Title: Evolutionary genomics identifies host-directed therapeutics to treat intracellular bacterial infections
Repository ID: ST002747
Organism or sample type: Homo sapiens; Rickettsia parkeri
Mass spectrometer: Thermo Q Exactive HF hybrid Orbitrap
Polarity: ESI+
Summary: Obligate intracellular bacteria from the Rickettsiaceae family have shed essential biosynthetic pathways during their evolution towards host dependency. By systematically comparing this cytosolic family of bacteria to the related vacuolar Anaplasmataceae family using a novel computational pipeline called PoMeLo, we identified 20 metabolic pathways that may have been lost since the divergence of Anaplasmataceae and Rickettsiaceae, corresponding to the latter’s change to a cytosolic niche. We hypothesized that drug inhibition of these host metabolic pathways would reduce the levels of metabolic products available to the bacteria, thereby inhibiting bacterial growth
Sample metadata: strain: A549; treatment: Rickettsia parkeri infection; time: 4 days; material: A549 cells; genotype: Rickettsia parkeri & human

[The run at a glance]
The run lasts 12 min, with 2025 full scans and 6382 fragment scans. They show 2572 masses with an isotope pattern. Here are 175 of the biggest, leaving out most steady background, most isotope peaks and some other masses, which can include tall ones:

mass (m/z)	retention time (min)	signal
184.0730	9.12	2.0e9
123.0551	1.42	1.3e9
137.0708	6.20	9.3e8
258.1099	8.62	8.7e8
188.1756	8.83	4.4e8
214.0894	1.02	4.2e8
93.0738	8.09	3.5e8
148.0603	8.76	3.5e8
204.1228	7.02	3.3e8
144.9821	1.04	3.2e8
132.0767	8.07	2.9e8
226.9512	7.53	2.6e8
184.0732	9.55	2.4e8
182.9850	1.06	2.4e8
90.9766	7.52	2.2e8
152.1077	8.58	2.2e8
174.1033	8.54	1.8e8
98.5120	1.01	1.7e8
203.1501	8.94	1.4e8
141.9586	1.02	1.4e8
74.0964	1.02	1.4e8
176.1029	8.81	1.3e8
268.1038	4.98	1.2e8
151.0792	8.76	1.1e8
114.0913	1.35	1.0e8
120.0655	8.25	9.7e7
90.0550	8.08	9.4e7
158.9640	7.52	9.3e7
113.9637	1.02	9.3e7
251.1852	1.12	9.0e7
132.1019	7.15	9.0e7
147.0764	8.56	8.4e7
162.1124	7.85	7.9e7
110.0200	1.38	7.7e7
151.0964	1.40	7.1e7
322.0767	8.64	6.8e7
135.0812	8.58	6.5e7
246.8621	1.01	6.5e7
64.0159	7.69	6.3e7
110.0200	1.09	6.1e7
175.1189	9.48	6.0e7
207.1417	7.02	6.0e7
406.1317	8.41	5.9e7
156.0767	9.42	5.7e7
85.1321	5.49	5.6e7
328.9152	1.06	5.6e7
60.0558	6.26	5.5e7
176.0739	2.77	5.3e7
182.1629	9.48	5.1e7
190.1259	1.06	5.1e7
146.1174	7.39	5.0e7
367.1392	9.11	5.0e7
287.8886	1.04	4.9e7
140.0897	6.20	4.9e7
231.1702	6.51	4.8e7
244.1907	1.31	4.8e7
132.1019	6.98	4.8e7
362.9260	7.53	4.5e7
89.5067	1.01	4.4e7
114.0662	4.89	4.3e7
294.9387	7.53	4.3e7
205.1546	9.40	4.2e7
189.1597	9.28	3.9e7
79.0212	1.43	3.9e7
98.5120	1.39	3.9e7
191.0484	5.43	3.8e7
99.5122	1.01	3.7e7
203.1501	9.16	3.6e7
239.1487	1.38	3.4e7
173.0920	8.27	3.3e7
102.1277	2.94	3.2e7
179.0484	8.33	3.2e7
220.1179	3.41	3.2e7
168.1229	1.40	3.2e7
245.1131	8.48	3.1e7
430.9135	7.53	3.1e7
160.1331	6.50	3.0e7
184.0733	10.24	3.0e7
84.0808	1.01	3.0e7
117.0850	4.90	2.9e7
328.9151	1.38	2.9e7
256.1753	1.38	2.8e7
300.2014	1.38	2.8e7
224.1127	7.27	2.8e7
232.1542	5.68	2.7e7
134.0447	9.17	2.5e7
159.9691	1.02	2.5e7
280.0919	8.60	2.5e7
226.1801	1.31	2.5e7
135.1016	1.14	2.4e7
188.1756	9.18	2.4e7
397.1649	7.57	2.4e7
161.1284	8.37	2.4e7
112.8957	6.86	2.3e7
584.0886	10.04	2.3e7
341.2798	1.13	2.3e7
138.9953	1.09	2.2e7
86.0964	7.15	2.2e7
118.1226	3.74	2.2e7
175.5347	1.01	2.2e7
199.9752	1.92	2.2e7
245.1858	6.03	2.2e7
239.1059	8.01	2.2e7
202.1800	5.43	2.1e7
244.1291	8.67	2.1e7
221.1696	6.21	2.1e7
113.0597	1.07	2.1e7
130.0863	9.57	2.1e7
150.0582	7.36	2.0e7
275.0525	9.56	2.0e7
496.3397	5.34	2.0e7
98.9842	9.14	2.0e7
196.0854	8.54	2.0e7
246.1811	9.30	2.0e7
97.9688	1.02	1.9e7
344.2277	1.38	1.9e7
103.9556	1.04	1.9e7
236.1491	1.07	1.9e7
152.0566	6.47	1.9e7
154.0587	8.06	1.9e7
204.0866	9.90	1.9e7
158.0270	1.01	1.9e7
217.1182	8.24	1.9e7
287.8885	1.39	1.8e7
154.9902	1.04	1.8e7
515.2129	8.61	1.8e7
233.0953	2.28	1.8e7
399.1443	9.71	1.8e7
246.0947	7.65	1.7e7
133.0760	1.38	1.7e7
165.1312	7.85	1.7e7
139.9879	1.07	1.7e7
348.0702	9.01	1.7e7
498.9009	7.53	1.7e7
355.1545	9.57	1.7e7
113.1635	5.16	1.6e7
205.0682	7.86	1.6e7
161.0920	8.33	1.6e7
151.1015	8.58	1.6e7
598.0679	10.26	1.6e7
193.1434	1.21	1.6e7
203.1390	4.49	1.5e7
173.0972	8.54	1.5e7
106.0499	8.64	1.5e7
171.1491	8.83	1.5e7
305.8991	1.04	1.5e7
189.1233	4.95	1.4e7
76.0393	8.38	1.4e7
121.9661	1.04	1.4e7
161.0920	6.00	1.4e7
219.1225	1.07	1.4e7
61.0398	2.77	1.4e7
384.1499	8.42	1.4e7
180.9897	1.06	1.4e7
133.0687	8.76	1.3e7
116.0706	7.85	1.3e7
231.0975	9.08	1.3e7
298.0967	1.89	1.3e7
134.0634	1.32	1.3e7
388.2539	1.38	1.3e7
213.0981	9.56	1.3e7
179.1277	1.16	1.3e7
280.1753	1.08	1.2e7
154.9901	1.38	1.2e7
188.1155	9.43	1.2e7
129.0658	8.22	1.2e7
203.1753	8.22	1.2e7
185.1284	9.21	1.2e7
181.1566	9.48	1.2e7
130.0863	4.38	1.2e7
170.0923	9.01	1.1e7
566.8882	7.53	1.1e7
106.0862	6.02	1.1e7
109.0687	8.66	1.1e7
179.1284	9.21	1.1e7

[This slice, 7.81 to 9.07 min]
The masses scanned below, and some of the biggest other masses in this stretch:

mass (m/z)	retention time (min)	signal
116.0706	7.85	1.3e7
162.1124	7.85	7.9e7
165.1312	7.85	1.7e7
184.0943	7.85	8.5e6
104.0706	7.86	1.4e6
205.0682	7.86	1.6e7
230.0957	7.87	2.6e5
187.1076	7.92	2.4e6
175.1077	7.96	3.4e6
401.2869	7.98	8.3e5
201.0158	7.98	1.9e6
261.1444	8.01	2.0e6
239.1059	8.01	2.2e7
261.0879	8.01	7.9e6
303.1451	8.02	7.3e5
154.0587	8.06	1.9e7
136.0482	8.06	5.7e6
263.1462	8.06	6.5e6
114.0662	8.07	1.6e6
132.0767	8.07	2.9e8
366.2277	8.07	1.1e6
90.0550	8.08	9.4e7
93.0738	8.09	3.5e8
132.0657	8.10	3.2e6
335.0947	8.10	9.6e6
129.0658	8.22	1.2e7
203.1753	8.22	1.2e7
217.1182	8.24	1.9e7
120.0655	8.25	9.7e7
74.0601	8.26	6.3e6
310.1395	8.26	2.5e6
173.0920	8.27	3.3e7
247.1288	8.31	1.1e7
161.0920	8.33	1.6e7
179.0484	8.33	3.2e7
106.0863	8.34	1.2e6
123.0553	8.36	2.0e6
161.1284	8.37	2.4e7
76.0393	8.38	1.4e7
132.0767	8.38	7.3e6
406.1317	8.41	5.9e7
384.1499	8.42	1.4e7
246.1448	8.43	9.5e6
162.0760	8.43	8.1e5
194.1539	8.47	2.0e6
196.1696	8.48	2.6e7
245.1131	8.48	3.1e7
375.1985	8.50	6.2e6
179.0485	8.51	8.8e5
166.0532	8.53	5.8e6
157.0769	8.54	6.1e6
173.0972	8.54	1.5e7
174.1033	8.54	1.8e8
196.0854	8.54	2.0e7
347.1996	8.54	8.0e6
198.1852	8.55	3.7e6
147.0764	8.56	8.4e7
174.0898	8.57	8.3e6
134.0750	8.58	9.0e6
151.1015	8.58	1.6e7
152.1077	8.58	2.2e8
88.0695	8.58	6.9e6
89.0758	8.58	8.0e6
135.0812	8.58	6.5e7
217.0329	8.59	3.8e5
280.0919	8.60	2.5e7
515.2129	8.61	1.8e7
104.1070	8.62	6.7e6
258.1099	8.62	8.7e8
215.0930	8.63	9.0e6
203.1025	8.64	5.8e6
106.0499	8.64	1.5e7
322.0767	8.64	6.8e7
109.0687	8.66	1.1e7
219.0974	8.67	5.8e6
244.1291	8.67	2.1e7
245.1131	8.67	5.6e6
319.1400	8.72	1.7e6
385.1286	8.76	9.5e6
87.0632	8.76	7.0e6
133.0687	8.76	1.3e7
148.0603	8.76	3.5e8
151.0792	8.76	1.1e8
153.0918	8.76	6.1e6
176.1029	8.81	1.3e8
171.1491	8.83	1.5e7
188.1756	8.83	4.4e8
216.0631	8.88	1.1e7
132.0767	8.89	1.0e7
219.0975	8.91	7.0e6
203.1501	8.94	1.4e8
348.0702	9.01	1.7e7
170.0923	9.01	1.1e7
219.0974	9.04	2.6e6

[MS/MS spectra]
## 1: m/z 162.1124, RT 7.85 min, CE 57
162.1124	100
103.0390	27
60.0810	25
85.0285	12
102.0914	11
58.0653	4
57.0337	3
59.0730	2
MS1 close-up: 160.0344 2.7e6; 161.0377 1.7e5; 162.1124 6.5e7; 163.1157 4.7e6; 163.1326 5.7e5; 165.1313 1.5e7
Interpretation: The ion is C7H16NO3+. (p = 1.00).
Peaks:
- 57.0337 C3H5O+
- 58.0653 C3H8N+
- 60.0810 C3H10N+
- 85.0285 C4H5O2+
- 102.0914 C5H12NO+
- 103.0390 C4H7O3+
- 162.1124 precursor

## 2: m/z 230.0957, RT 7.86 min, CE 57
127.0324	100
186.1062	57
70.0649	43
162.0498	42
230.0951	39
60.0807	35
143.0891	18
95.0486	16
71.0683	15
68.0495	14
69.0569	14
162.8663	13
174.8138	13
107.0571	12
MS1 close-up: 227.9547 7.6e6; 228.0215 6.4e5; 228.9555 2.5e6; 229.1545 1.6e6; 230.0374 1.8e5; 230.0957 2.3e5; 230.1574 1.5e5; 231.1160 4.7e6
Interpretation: The ion is C9H16N3O2S+. (p = 1.00). Likely class: Carboxylic acids and derivatives.
Peaks:
- 60.0807 C3H10N+
- 68.0495 C4H6N+
- 70.0649 C4H8N+
- 95.0486 C6H7O+
- 127.0324 C5H7N2S+
- 143.0891 C8H15S+
- 186.1062 C8H16N3S+
- 230.0951 precursor

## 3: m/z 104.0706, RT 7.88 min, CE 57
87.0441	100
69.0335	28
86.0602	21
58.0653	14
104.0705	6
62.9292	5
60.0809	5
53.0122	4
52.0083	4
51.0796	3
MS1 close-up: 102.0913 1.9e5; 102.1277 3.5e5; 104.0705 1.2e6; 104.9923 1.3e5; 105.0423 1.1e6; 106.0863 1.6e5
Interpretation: The ion is C4H10NO2+. (p = 1.00).
Peaks:
- 58.0653 C3H8N+
- 60.0809 C3H10N+
- 69.0335 C4H5O+
- 86.0602 C4H8NO+
- 87.0441 C4H7O2+
- 104.0705 precursor

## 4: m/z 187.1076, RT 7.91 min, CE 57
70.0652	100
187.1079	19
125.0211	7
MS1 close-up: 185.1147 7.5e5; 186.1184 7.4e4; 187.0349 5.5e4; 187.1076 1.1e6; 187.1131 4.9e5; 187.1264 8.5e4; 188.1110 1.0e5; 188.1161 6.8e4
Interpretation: The ion is C8H15N2O3+. (p = 0.99).
Peaks:
- 70.0652 C4H8N+
- 187.1079 precursor

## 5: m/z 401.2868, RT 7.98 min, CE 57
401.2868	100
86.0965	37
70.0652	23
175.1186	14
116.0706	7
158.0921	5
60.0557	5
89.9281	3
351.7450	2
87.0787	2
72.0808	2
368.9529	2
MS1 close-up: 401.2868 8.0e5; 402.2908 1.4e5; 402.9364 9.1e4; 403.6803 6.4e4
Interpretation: isoleucylleucylarginine, CCC(C)C(N)C(=O)NC(CC(C)C)C(=O)NC(CCCN=C(N)N)C(=O)O or a close isomer (C18H36N6O4, [M+H]+). (p = 0.95).
Peaks:
- 70.0652 C4H8N+
- 72.0808 C4H10N+
- 86.0965 C5H12N+
- 116.0706 C5H10NO2+
- 158.0921 C6H12N3O2+
- 175.1186 C6H15N4O2+
- 401.2868 precursor

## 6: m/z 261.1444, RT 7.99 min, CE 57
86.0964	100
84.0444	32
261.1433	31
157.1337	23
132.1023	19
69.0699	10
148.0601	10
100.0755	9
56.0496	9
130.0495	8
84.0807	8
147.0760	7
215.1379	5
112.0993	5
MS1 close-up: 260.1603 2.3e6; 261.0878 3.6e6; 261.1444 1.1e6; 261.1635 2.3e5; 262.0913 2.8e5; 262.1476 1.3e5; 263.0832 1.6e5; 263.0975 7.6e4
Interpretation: C11H20N2O5, [M+H]+: gamma-Glutamylleucine or an isomer (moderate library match). O=C(O)C(N)CCC(=O)NC(CC(C)C)C(=O)O Could also be Leu-Glu (CC(C)CC(N)C(=O)NC(CCC(=O)O)C(=O)O).
Peaks:
- 56.0496 C3H6N+
- 84.0444 C4H6NO+
- 86.0964 C5H12N+
- 130.0495 C5H8NO3+
- 132.1023 C6H14NO2+
- 261.1433 precursor

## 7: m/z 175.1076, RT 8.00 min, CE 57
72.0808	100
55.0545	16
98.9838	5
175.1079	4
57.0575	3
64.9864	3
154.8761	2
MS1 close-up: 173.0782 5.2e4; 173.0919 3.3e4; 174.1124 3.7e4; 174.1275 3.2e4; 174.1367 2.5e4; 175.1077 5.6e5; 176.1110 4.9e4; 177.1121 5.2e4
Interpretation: Tentatively val-gly, CC(C)C(N)C(=O)NCC(=O)O or a related isomer (C7H14N2O3, [M+H]+). (p = 0.62).
Peaks:
- 55.0545 C4H7+
- 72.0808 C4H10N+
- 175.1079 precursor

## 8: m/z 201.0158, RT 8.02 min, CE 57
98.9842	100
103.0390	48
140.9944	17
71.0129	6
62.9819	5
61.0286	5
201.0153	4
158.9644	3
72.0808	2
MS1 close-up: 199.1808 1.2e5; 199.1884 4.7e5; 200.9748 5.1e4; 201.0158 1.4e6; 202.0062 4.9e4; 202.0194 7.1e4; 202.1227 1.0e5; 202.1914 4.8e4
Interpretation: C4H10O7P+; most likely C4H9O7P as [M+H]+. No structure assigned. (p = 0.99).
Possible structures for C4H9O7P [M+H]+ (probability):
- 20% COC(=O)C(O)COP(=O)(O)O (in silico)
- 8% Erythrose 4-phosphate, O=CC(O)C(O)COP(=O)(O)O
- 72% something else
Peaks:
- 61.0286 C2H5O2+
- 71.0129 C3H3O2+
- 98.9842 H4O4P+
- 103.0390 C4H7O3+
- 140.9944 C2H6O5P+
- 201.0153 precursor

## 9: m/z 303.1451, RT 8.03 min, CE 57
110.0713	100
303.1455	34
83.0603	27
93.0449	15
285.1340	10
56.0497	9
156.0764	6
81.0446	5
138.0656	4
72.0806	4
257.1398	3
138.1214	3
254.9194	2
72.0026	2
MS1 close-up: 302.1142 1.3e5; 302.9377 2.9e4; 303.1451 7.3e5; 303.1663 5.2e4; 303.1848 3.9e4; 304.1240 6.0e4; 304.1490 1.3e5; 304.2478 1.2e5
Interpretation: Tentatively Histidinyl-Phenylalanine, NC(Cc1cnc[nH]1)C(=O)NC(Cc1ccccc1)C(=O)O or a related isomer (C15H18N4O3, [M+H]+). (p = 0.52).
Possible structures for C15H18N4O3 [M+H]+ (probability):
- 34% Histidinyl-Phenylalanine, NC(Cc1cnc[nH]1)C(=O)NC(Cc1ccccc1)C(=O)O
- 5% Phe-his, NC(Cc1ccccc1)C(=O)NC(Cc1cnc[nH]1)C(=O)O
- 61% something else
Peaks:
- 56.0497 C3H6N+
- 72.0806 C4H10N+
- 81.0446 C4H5N2+
- 83.0603 C4H7N2+
- 93.0449 C5H5N2+
- 110.0713 C5H8N3+
- 138.0656 C6H8N3O+
- 156.0764 C6H10N3O2+
- 285.1340 C15H17N4O2+
- 303.1455 precursor

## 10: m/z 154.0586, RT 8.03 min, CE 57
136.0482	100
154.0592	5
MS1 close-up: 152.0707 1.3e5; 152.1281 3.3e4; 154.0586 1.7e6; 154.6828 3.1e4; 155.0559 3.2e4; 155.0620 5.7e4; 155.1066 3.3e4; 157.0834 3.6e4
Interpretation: The ion is C4H9N3NaO2+. (p = 1.00).
Possible structures for C4H9N3O2 [M+Na]+ (probability):
- 11% Creatine, CN(CC(=O)O)C(=N)N
- 3% 3-Guanidinopropionic acid, NC(N)=NCCC(=O)O
- 86% something else
Peaks:
- 136.0482 C4H7N3NaO+
- 154.0592 precursor

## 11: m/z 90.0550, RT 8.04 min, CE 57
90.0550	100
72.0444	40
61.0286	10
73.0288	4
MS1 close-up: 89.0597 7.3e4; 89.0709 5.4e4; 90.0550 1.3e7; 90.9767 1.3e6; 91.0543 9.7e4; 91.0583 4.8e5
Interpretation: The ion is C3H8NO2+. May be an in-source fragment. (p = 1.00).
Peaks:
- 61.0286 C2H5O2+
- 72.0444 C3H6NO+
- 73.0288 C3H5O2+
- 90.0550 precursor

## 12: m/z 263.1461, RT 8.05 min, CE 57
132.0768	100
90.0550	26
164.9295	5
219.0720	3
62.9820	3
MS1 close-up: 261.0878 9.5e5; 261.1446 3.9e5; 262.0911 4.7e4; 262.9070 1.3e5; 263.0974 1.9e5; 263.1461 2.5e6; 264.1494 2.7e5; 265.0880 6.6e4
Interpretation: Appears at about the same time as scan 10, and together they fit one molecule, C4H9N3O2, as [M+Na]+ there and [2M+H]+ here. The ion is then C8H19N6O4+.
Peaks:
- 90.0550 C3H8NO2+
- 132.0768 C4H10N3O2+

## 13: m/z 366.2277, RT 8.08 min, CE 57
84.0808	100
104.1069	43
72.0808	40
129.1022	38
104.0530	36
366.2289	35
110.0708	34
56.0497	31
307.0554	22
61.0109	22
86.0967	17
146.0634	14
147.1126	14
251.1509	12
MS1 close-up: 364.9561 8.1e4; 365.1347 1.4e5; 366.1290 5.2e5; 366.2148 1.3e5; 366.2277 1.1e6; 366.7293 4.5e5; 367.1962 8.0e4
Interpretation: Tentative formulas, best first: C20H32NO5+ 0.48. Low-mass fragments fit 147.1126 C6H15N2O2+, 129.1022 C6H13N2O+, 110.0708 C5H8N3+, 104.1069 C5H14NO+, 86.0967 C5H12N+, 84.0808 C5H10N+, 72.0808 C4H10N+, 56.0497 C3H6N+. Possible markers: 110.0708 (histidine immonium), 104.1069 (choline), 86.0967 (leucine or isoleucine immonium).

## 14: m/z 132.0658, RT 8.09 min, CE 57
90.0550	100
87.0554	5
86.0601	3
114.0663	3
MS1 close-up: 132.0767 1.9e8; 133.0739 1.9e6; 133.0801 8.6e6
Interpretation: C5H10NO3+; most likely C5H9NO3 as [M+H]+. No structure assigned. (p = 0.99).
Possible structures for C5H9NO3 [M+H]+ (probability):
- 28% N-acetylalanine, CC(=O)NC(C)C(=O)O
- 72% something else
Peaks:
- 90.0550 C3H8NO2+

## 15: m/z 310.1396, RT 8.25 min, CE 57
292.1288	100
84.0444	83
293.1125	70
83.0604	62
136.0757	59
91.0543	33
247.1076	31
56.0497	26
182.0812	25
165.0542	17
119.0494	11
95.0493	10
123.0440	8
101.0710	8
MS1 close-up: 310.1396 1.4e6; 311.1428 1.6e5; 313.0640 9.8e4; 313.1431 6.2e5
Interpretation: Tentatively Gln-Tyr, NC(=O)CCC(N)C(=O)NC(Cc1ccc(O)cc1)C(=O)O or a related isomer (C14H19N3O5, [M+H]+). (p = 0.70). Likely class: Carboxylic acids and derivatives.
Peaks:
- 56.0497 C3H6N+
- 83.0604 C4H7N2+
- 84.0444 C4H6NO+
- 91.0543 C7H7+
- 95.0493 C6H7O+
- 101.0710 C4H9N2O+
- 119.0494 C8H7O+
- 123.0440 C7H7O2+
- 136.0757 C8H10NO+
- 165.0542 C9H9O3+
- 182.0812 C9H12NO3+
- 247.1076 C13H15N2O3+
- 292.1288 C14H18N3O4+
- 293.1125 C14H17N2O5+

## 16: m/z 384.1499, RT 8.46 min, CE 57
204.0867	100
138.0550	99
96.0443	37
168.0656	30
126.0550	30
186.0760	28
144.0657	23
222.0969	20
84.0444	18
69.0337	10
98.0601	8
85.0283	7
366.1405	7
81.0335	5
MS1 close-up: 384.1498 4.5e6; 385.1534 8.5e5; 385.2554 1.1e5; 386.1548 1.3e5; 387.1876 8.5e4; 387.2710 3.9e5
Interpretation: [M+H]+ of Gal.beta.1-4GlcNAc (C14H25NO11); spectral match. CC(=O)NC1C(O)OC(CO)C(OC2OC(CO)C(O)C(O)C2O)C1O No standard was run, so an isomer is possible.
Peaks:
- 69.0337 C4H5O+
- 81.0335 C5H5O+
- 84.0444 C4H6NO+
- 85.0283 C4H5O2+
- 96.0443 C5H6NO+
- 98.0601 C5H8NO+
- 126.0550 C6H8NO2+
- 138.0550 C7H8NO2+
- 144.0657 C6H10NO3+
- 168.0656 C8H10NO3+
- 186.0760 C8H12NO4+
- 204.0867 C8H14NO5+
- 222.0969 C8H16NO6+
- 366.1405 C14H24NO10+

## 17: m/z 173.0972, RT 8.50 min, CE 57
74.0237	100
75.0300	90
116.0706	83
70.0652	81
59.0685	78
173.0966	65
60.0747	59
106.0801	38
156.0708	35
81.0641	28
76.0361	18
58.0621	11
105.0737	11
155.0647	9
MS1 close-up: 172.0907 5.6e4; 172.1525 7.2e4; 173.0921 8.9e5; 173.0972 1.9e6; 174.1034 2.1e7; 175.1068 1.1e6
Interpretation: Neutral losses: NH3 to 156.0708.

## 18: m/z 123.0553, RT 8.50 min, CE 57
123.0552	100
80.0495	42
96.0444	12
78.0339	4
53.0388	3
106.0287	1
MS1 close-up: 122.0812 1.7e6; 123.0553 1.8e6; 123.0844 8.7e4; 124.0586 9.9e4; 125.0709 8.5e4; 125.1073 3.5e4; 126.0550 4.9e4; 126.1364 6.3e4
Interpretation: Putatively Nicotinamide (C6H6N2O, [M+H]+): NC(=O)c1cccnc1.
Peaks:
- 53.0388 C4H5+
- 78.0339 C5H4N+
- 80.0495 C5H6N+
- 96.0444 C5H6NO+
- 106.0287 C6H4NO+
- 123.0552 precursor

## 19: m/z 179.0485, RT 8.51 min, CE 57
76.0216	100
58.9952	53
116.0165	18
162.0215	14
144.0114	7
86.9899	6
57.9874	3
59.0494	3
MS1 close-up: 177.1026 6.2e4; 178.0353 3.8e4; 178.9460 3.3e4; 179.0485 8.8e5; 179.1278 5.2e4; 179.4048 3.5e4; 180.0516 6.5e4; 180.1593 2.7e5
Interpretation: Tentatively Cys-gly, NC(CS)C(=O)NCC(=O)O or a related isomer (C5H10N2O3S, [M+H]+). (p = 0.56).
Peaks:
- 58.9952 C2H3S+
- 76.0216 C2H6NS+
- 86.9899 C3H3OS+
- 116.0165 C4H6NOS+
- 144.0114 C5H6NO2S+
- 162.0215 C5H8NO3S+

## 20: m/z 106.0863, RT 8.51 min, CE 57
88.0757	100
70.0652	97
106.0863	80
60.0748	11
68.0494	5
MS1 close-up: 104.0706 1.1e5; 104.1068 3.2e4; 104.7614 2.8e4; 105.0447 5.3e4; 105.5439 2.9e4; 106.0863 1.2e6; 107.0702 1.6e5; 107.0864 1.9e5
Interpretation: The ion is C4H12NO2+. May be an in-source fragment. (p = 1.00).
Peaks:
- 70.0652 C4H8N+
- 88.0757 C4H10NO+
- 106.0863 precursor

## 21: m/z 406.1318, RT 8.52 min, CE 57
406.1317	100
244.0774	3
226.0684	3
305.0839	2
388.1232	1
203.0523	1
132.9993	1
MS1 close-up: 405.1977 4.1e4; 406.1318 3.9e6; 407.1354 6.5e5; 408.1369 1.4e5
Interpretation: Elutes with scan 16, and together they fit one molecule, C14H25NO11, as [M+H]+ there and [M+Na]+ here. Tentatively Gal.beta.1-4GlcNAc, CC(=O)NC1C(O)OC(CO)C(OC2OC(CO)C(O)C(O)C2O)C1O or a related isomer (C14H25NO11, [M+Na]+). (p = 0.67).
Peaks:
- 203.0523 C6H12NaO6+
- 226.0684 C8H13NNaO5+
- 305.0839 C10H18NaO9+
- 406.1317 precursor

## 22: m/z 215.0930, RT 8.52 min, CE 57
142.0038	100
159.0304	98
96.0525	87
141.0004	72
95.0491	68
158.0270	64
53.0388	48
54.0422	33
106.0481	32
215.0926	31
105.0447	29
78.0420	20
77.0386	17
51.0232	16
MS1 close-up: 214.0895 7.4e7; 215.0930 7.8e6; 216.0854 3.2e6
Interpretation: Neutral losses: C4H8 to 159.0304. Low-mass fragments fit 105.0447 C6H5N2+, 95.0491 C6H7O+, 77.0386 C6H5+, 53.0388 C4H5+, 51.0232 C4H3+.

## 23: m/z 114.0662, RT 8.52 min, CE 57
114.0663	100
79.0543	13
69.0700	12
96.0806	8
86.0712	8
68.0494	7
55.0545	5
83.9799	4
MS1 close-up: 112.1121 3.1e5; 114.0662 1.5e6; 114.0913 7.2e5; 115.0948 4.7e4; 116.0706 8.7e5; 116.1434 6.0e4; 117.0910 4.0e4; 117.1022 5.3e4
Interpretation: The ion is C4H8N3O+. This scan alone may not settle the call.

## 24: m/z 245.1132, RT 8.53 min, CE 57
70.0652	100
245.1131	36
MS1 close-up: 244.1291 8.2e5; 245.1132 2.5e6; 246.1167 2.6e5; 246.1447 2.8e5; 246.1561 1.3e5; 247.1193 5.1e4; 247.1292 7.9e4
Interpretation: [M+H]+ of C10H16N2O5; probably Prolylglutamic acid, O=C(O)CCC(NC(=O)C1CCCN1)C(=O)O or a near isomer. (p = 0.74). Likely class: Carboxylic acids and derivatives.
Peaks:
- 70.0652 C4H8N+
- 245.1131 precursor

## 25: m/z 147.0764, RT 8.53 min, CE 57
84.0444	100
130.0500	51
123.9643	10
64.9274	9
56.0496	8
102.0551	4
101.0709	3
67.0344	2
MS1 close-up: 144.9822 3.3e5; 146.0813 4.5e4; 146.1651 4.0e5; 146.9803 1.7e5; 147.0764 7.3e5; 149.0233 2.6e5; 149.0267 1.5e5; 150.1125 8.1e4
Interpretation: C5H10N2O3, seen as [M+H]+; assigned to Glutamine, NC(=O)CCC(N)C(=O)O. (p = 0.92). Likely class: Carboxylic acids and derivatives.
Possible structures for C5H10N2O3 [M+H]+ (probability):
- 92% Glutamine, NC(=O)CCC(N)C(=O)O
- 8% something else
Peaks:
- 56.0496 C3H6N+
- 84.0444 C4H6NO+
- 102.0551 C4H8NO2+
- 130.0500 C5H8NO3+

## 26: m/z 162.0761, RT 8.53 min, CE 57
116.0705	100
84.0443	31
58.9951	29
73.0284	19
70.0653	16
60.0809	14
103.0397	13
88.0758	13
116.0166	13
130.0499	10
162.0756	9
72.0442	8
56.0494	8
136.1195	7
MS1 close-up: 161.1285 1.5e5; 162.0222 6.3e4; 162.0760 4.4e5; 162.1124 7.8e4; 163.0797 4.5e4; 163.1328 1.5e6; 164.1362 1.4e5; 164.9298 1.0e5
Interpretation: C6H12NO4+; most likely C6H11NO4 as [M+H]+. No structure assigned. (p = 0.92).
Peaks:
- 56.0494 C3H6N+
- 60.0809 C3H10N+
- 70.0653 C4H8N+
- 72.0442 C3H6NO+
- 73.0284 C3H5O2+
- 84.0443 C4H6NO+
- 88.0758 C4H10NO+
- 103.0397 C4H7O3+
- 116.0705 C5H10NO2+
- 130.0499 C5H8NO3+
- 162.0756 precursor

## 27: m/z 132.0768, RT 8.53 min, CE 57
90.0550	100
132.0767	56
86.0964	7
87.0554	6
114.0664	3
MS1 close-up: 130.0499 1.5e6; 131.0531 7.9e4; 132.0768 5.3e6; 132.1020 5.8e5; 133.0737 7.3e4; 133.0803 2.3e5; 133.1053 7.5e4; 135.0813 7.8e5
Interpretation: [M+H]+ of C4H9N3O2, probably Creatine, CN(CC(=O)O)C(=N)N. (p = 0.88). Likely class: Carboxylic acids and derivatives.
Possible structures for C4H9N3O2 [M+H]+ (probability):
- 88% Creatine, CN(CC(=O)O)C(=N)N
- 12% something else
Peaks:
- 87.0554 C3H7N2O+
- 90.0550 C3H8NO2+
- 132.0767 precursor

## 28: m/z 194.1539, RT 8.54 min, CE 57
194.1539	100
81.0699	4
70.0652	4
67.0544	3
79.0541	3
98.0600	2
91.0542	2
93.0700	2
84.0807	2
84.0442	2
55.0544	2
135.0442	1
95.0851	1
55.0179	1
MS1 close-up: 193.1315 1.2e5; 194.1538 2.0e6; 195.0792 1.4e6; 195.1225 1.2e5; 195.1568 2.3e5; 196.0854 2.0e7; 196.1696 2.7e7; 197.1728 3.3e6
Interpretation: C12H20NO+; most likely C12H19NO as [M+H]+. No structure assigned. (p = 0.85).
Possible structures for C12H19NO [M+H]+ (probability):
- 15% 1-azatricyclo[7.3.1.05,13]tridecan-2-one, O=C1CCC2CCCC3CCCN1C32
- 6% 4-methyl-9-azatricyclo[7.3.0.03,5]dodecan-8-one, CC1C2CCC(=O)N3CCCC3CC12
- 5% C=CCC1CCCC(=O)N2CCCC12
- 74% something else
Peaks:
- 55.0179 C3H3O+
- 55.0544 C4H7+
- 67.0544 C5H7+
- 70.0652 C4H8N+
- 79.0541 C6H7+
- 81.0699 C6H9+
- 84.0442 C4H6NO+
- 84.0807 C5H10N+
- 91.0542 C7H7+
- 93.0700 C7H9+
- 95.0851 C7H11+
- 98.0600 C5H8NO+
- 194.1539 precursor

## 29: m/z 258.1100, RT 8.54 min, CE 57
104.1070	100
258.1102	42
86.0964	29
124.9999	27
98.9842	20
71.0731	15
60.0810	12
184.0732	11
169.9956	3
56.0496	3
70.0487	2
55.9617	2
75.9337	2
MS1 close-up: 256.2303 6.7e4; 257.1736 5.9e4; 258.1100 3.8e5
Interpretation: Glycero-3-phosphocholine, C8H20NO6P, [M+H]+, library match (level 2). SMILES C[N+](C)(C)CCOP(=O)([O-])OCC(O)CO.
Peaks:
- 60.0810 C3H10N+
- 86.0964 C5H12N+
- 98.9842 H4O4P+
- 104.1070 C5H14NO+
- 124.9999 C2H6O4P+
- 184.0732 C5H15NO4P+
- 258.1102 precursor

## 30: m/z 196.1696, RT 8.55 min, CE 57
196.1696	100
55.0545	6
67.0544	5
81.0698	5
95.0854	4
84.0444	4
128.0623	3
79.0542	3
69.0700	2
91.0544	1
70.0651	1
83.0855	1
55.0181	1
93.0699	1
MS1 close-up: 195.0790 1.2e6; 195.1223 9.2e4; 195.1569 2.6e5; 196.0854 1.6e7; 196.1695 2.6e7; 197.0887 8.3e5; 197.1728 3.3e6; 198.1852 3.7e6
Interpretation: C12H22NO+; most likely C12H21NO as [M+H]+. No structure assigned. (p = 0.74).
Possible structures for C12H21NO [M+H]+ (probability):
- 16% 5-[(E)-oct-1-enyl]pyrrolidin-2-one, CCCCCCC=CC1CCC(=O)N1
- 84% something else
Peaks:
- 55.0181 C3H3O+
- 55.0545 C4H7+
- 67.0544 C5H7+
- 69.0700 C5H9+
- 70.0651 C4H8N+
- 79.0542 C6H7+
- 81.0698 C6H9+
- 83.0855 C6H11+
- 84.0444 C4H6NO+
- 91.0544 C7H7+
- 93.0699 C7H9+
- 95.0854 C7H11+
- 196.1696 precursor

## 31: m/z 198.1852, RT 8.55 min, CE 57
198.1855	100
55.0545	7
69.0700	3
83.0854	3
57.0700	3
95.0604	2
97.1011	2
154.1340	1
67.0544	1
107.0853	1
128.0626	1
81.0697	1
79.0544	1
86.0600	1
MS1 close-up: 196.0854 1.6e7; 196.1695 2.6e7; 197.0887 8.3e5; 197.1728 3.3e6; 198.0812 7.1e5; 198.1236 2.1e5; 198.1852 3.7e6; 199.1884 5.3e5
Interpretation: The ion is C12H24NO+. (p = 1.00).
Possible structures (probability):
- 40% Azacyclotridecan-2-one, O=C1CCCCCCCCCCCN1 as [M+H]+
- 8% 5-aminododecanoic acid, CCCCCCCC(N)CCCC(=O)O as [M+H-H2O]+
- 5% CCCCCCCCC(CN)CC(=O)O as [M+H-H2O]+ (in silico)
- 47% something else
Peaks:
- 55.0545 C4H7+
- 57.0700 C4H9+
- 67.0544 C5H7+
- 69.0700 C5H9+
- 79.0544 C6H7+
- 81.0697 C6H9+
- 83.0854 C6H11+
- 86.0600 C4H8NO+
- 97.1011 C7H13+
- 107.0853 C8H11+
- 198.1855 precursor

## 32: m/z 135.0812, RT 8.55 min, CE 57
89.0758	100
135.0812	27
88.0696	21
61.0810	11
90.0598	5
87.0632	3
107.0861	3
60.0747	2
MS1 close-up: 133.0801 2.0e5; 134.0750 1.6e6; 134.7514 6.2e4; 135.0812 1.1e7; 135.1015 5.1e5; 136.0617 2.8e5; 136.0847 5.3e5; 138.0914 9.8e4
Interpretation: Neutral losses: CH2O2 to 89.0758, C2H2O3 to 61.0810.

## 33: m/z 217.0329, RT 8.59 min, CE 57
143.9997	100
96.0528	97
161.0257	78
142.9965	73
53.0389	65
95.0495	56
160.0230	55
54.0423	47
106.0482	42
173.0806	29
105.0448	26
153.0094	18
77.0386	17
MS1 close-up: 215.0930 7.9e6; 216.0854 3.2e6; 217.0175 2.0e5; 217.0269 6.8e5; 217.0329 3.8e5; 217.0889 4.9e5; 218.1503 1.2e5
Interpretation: Low-mass fragments fit 77.0386 C6H5+, 53.0389 C4H5+. The spectrum may be mixed.

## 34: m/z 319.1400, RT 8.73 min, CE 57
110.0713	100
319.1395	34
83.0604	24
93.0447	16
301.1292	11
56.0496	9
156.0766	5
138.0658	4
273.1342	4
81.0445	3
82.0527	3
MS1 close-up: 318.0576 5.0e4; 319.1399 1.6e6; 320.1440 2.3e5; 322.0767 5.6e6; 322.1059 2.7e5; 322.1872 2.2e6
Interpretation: Tentatively histidyltyrosine, NC(Cc1cnc[nH]1)C(=O)NC(Cc1ccc(O)cc1)C(=O)O or a related isomer (C15H18N4O4, [M+H]+). (p = 0.52). Likely class: Carboxylic acids and derivatives.
Possible structures for C15H18N4O4 [M+H]+ (probability):
- 34% histidyltyrosine, NC(Cc1cnc[nH]1)C(=O)NC(Cc1ccc(O)cc1)C(=O)O
- 66% something else
Peaks:
- 56.0496 C3H6N+
- 83.0604 C4H7N2+
- 93.0447 C5H5N2+
- 110.0713 C5H8N3+
- 138.0658 C6H8N3O+
- 156.0766 C6H10N3O2+
- 301.1292 C15H17N4O3+
- 319.1395 precursor

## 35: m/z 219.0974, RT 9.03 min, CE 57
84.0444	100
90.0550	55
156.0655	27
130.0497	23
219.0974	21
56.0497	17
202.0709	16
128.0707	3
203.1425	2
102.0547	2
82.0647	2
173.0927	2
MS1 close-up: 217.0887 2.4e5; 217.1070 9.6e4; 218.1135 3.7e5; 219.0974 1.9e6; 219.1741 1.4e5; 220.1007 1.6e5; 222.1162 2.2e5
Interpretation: Neutral formula C8H14N2O5 ([M+H]+); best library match Gamma-Glutamylalanine, SMILES CC(NC(=O)CCC(N)C(=O)O)C(=O)O.
Peaks:
- 56.0497 C3H6N+
- 82.0647 C5H8N+
- 84.0444 C4H6NO+
- 90.0550 C3H8NO2+
- 102.0547 C4H8NO2+ (piece *CCC(N)C(=O)O)
- 128.0707 C6H10NO2+
- 130.0497 C5H8NO3+
- 156.0655 C7H10NO3+
- 173.0927 C7H13N2O3+
- 202.0709 C8H12NO5+
- 219.0974 precursor

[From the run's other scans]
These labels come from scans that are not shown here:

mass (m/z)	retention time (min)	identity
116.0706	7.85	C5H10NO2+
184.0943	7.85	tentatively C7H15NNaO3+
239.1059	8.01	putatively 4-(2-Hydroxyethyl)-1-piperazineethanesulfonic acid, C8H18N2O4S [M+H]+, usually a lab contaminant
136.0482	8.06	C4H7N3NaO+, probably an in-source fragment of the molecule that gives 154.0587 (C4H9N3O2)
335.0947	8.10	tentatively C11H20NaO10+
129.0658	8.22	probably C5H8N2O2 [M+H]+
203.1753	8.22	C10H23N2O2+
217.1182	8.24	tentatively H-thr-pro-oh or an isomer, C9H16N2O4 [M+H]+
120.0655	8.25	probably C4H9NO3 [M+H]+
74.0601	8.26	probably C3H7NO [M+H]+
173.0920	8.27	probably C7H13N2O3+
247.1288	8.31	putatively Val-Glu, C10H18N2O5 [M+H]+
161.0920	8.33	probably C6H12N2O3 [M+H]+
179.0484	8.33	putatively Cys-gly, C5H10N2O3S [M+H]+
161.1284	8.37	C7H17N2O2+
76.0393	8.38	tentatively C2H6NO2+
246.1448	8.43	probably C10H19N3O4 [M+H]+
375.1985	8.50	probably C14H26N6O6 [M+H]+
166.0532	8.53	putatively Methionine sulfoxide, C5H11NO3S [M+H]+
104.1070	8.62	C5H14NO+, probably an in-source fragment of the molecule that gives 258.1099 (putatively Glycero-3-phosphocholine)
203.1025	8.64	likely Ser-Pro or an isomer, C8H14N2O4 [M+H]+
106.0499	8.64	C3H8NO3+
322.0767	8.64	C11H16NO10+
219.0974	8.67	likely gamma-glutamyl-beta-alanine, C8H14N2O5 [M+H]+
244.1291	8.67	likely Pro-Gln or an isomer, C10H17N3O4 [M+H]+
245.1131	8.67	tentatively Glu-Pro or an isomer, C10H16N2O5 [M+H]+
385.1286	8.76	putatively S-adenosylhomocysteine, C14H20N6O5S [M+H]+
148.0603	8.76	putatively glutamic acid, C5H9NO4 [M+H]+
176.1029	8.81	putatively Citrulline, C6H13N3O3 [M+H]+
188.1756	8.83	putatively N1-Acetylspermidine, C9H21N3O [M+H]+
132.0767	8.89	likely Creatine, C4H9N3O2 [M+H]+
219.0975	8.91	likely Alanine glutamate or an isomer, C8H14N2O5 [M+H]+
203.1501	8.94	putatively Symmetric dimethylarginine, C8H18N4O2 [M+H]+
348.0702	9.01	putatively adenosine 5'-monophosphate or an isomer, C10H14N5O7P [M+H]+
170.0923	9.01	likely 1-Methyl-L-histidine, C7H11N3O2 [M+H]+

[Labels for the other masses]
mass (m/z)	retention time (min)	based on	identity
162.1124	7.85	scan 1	C7H16NO3+
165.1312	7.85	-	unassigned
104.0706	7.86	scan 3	C4H10NO2+
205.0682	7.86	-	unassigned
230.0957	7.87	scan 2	C9H16N3O2S+
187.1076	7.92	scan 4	C8H15N2O3+
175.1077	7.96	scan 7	tentatively val-gly or an isomer, C7H14N2O3 [M+H]+
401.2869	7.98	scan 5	isoleucylleucylarginine or an isomer, C18H36N6O4 [M+H]+
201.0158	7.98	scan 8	probably C4H9O7P [M+H]+
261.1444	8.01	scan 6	tentatively gamma-Glutamylleucine or an isomer, C11H20N2O5 [M+H]+
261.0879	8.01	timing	probably [M+Na]+ of the molecule that gives 239.1059 (C8H18N2O4S), usually a lab contaminant
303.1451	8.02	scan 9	tentatively Histidinyl-Phenylalanine or an isomer, C15H18N4O3 [M+H]+
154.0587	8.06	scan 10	C4H9N3NaO2+, which with 132.0767, 263.1462 and 136.0482 fits [M+Na]+ of C4H9N3O2
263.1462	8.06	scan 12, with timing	probably [2M+H]+ of the molecule that gives 154.0587 (C4H9N3O2)
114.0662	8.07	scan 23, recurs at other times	probably C4H8N3O+ (perhaps background, or a peak's tail)
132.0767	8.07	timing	probably [M+H]+ of the molecule that gives 154.0587 (C4H9N3O2)
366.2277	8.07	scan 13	unassigned
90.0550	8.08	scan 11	C3H8NO2+
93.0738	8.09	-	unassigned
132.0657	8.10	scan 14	probably C5H9NO3 [M+H]+
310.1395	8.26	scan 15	tentatively Gln-Tyr or an isomer, C14H19N3O5 [M+H]+
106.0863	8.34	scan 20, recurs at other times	C4H12NO2+ (perhaps background, or a peak's tail)
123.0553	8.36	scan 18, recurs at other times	putatively Nicotinamide, C6H6N2O [M+H]+ (perhaps background, or a peak's tail)
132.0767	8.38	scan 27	likely Creatine, C4H9N3O2 [M+H]+
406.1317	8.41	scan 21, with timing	probably [M+Na]+ of the molecule that gives 384.1499 (putatively Gal.beta.1-4GlcNAc or an isomer)
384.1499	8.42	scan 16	putatively Gal.beta.1-4GlcNAc or an isomer, C14H25NO11 [M+H]+
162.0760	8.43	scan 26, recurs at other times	probably C6H11NO4 [M+H]+ (perhaps background, or a peak's tail)
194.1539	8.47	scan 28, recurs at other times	probably C12H19NO [M+H]+ (perhaps background, or a peak's tail)
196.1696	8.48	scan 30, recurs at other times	probably C12H21NO [M+H]+ (perhaps background, or a peak's tail)
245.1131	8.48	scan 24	likely Prolylglutamic acid or an isomer, C10H16N2O5 [M+H]+
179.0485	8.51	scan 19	tentatively Cys-gly or an isomer, C5H10N2O3S [M+H]+
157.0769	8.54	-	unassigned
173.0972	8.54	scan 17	unassigned
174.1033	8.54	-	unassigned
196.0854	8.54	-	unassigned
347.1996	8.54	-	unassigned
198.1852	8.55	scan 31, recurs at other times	C12H24NO+ (perhaps background, or a peak's tail)
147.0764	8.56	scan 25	Glutamine, C5H10N2O3 [M+H]+
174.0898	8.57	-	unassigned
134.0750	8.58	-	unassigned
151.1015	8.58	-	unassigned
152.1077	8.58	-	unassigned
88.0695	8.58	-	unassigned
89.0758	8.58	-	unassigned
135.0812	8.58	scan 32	unassigned
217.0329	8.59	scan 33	unassigned
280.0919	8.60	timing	probably [M+Na]+ of the molecule that gives 258.1099 (putatively Glycero-3-phosphocholine)
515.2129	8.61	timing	probably [2M+H]+ of the molecule that gives 258.1099 (putatively Glycero-3-phosphocholine)
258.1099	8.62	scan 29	putatively Glycero-3-phosphocholine, C8H20NO6P [M+H]+
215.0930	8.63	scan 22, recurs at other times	unassigned (perhaps background, or a peak's tail)
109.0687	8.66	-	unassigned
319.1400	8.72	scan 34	tentatively histidyltyrosine or an isomer, C15H18N4O4 [M+H]+
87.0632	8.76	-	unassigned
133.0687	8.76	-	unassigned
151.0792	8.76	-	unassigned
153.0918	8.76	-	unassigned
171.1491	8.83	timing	probably [M+H-NH3]+ of the molecule that gives 188.1756 (putatively N1-Acetylspermidine)
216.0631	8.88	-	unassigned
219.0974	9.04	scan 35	putatively Gamma-Glutamylalanine, C8H14N2O5 [M+H]+

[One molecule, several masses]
- At 8.01 min, 2 masses probably come from one molecule, putatively 4-(2-Hydroxyethyl)-1-piperazineethanesulfonic acid (C8H18N2O4S), usually a lab contaminant: 239.1059 [M+H]+ and 261.0879 [M+Na]+.
- At 8.06 min, 4 masses probably come from one molecule, C4H9N3O2: 154.0587 [M+Na]+, 132.0767 [M+H]+, 263.1462 [2M+H]+ and 136.0482 fragment.
- At 8.42 min, 2 masses probably come from one molecule, putatively Gal.beta.1-4GlcNAc or an isomer (C14H25NO11): 384.1499 [M+H]+ and 406.1317 [M+Na]+.
- At 8.62 min, 4 masses probably come from one molecule, putatively Glycero-3-phosphocholine (C8H20NO6P): 258.1099 [M+H]+, 280.0919 [M+Na]+, 515.2129 [2M+H]+ and 104.1070 fragment.
- At 8.83 min, 2 masses probably come from one molecule, putatively N1-Acetylspermidine (C9H21N3O): 188.1756 [M+H]+ and 171.1491 [M+H-NH3]+.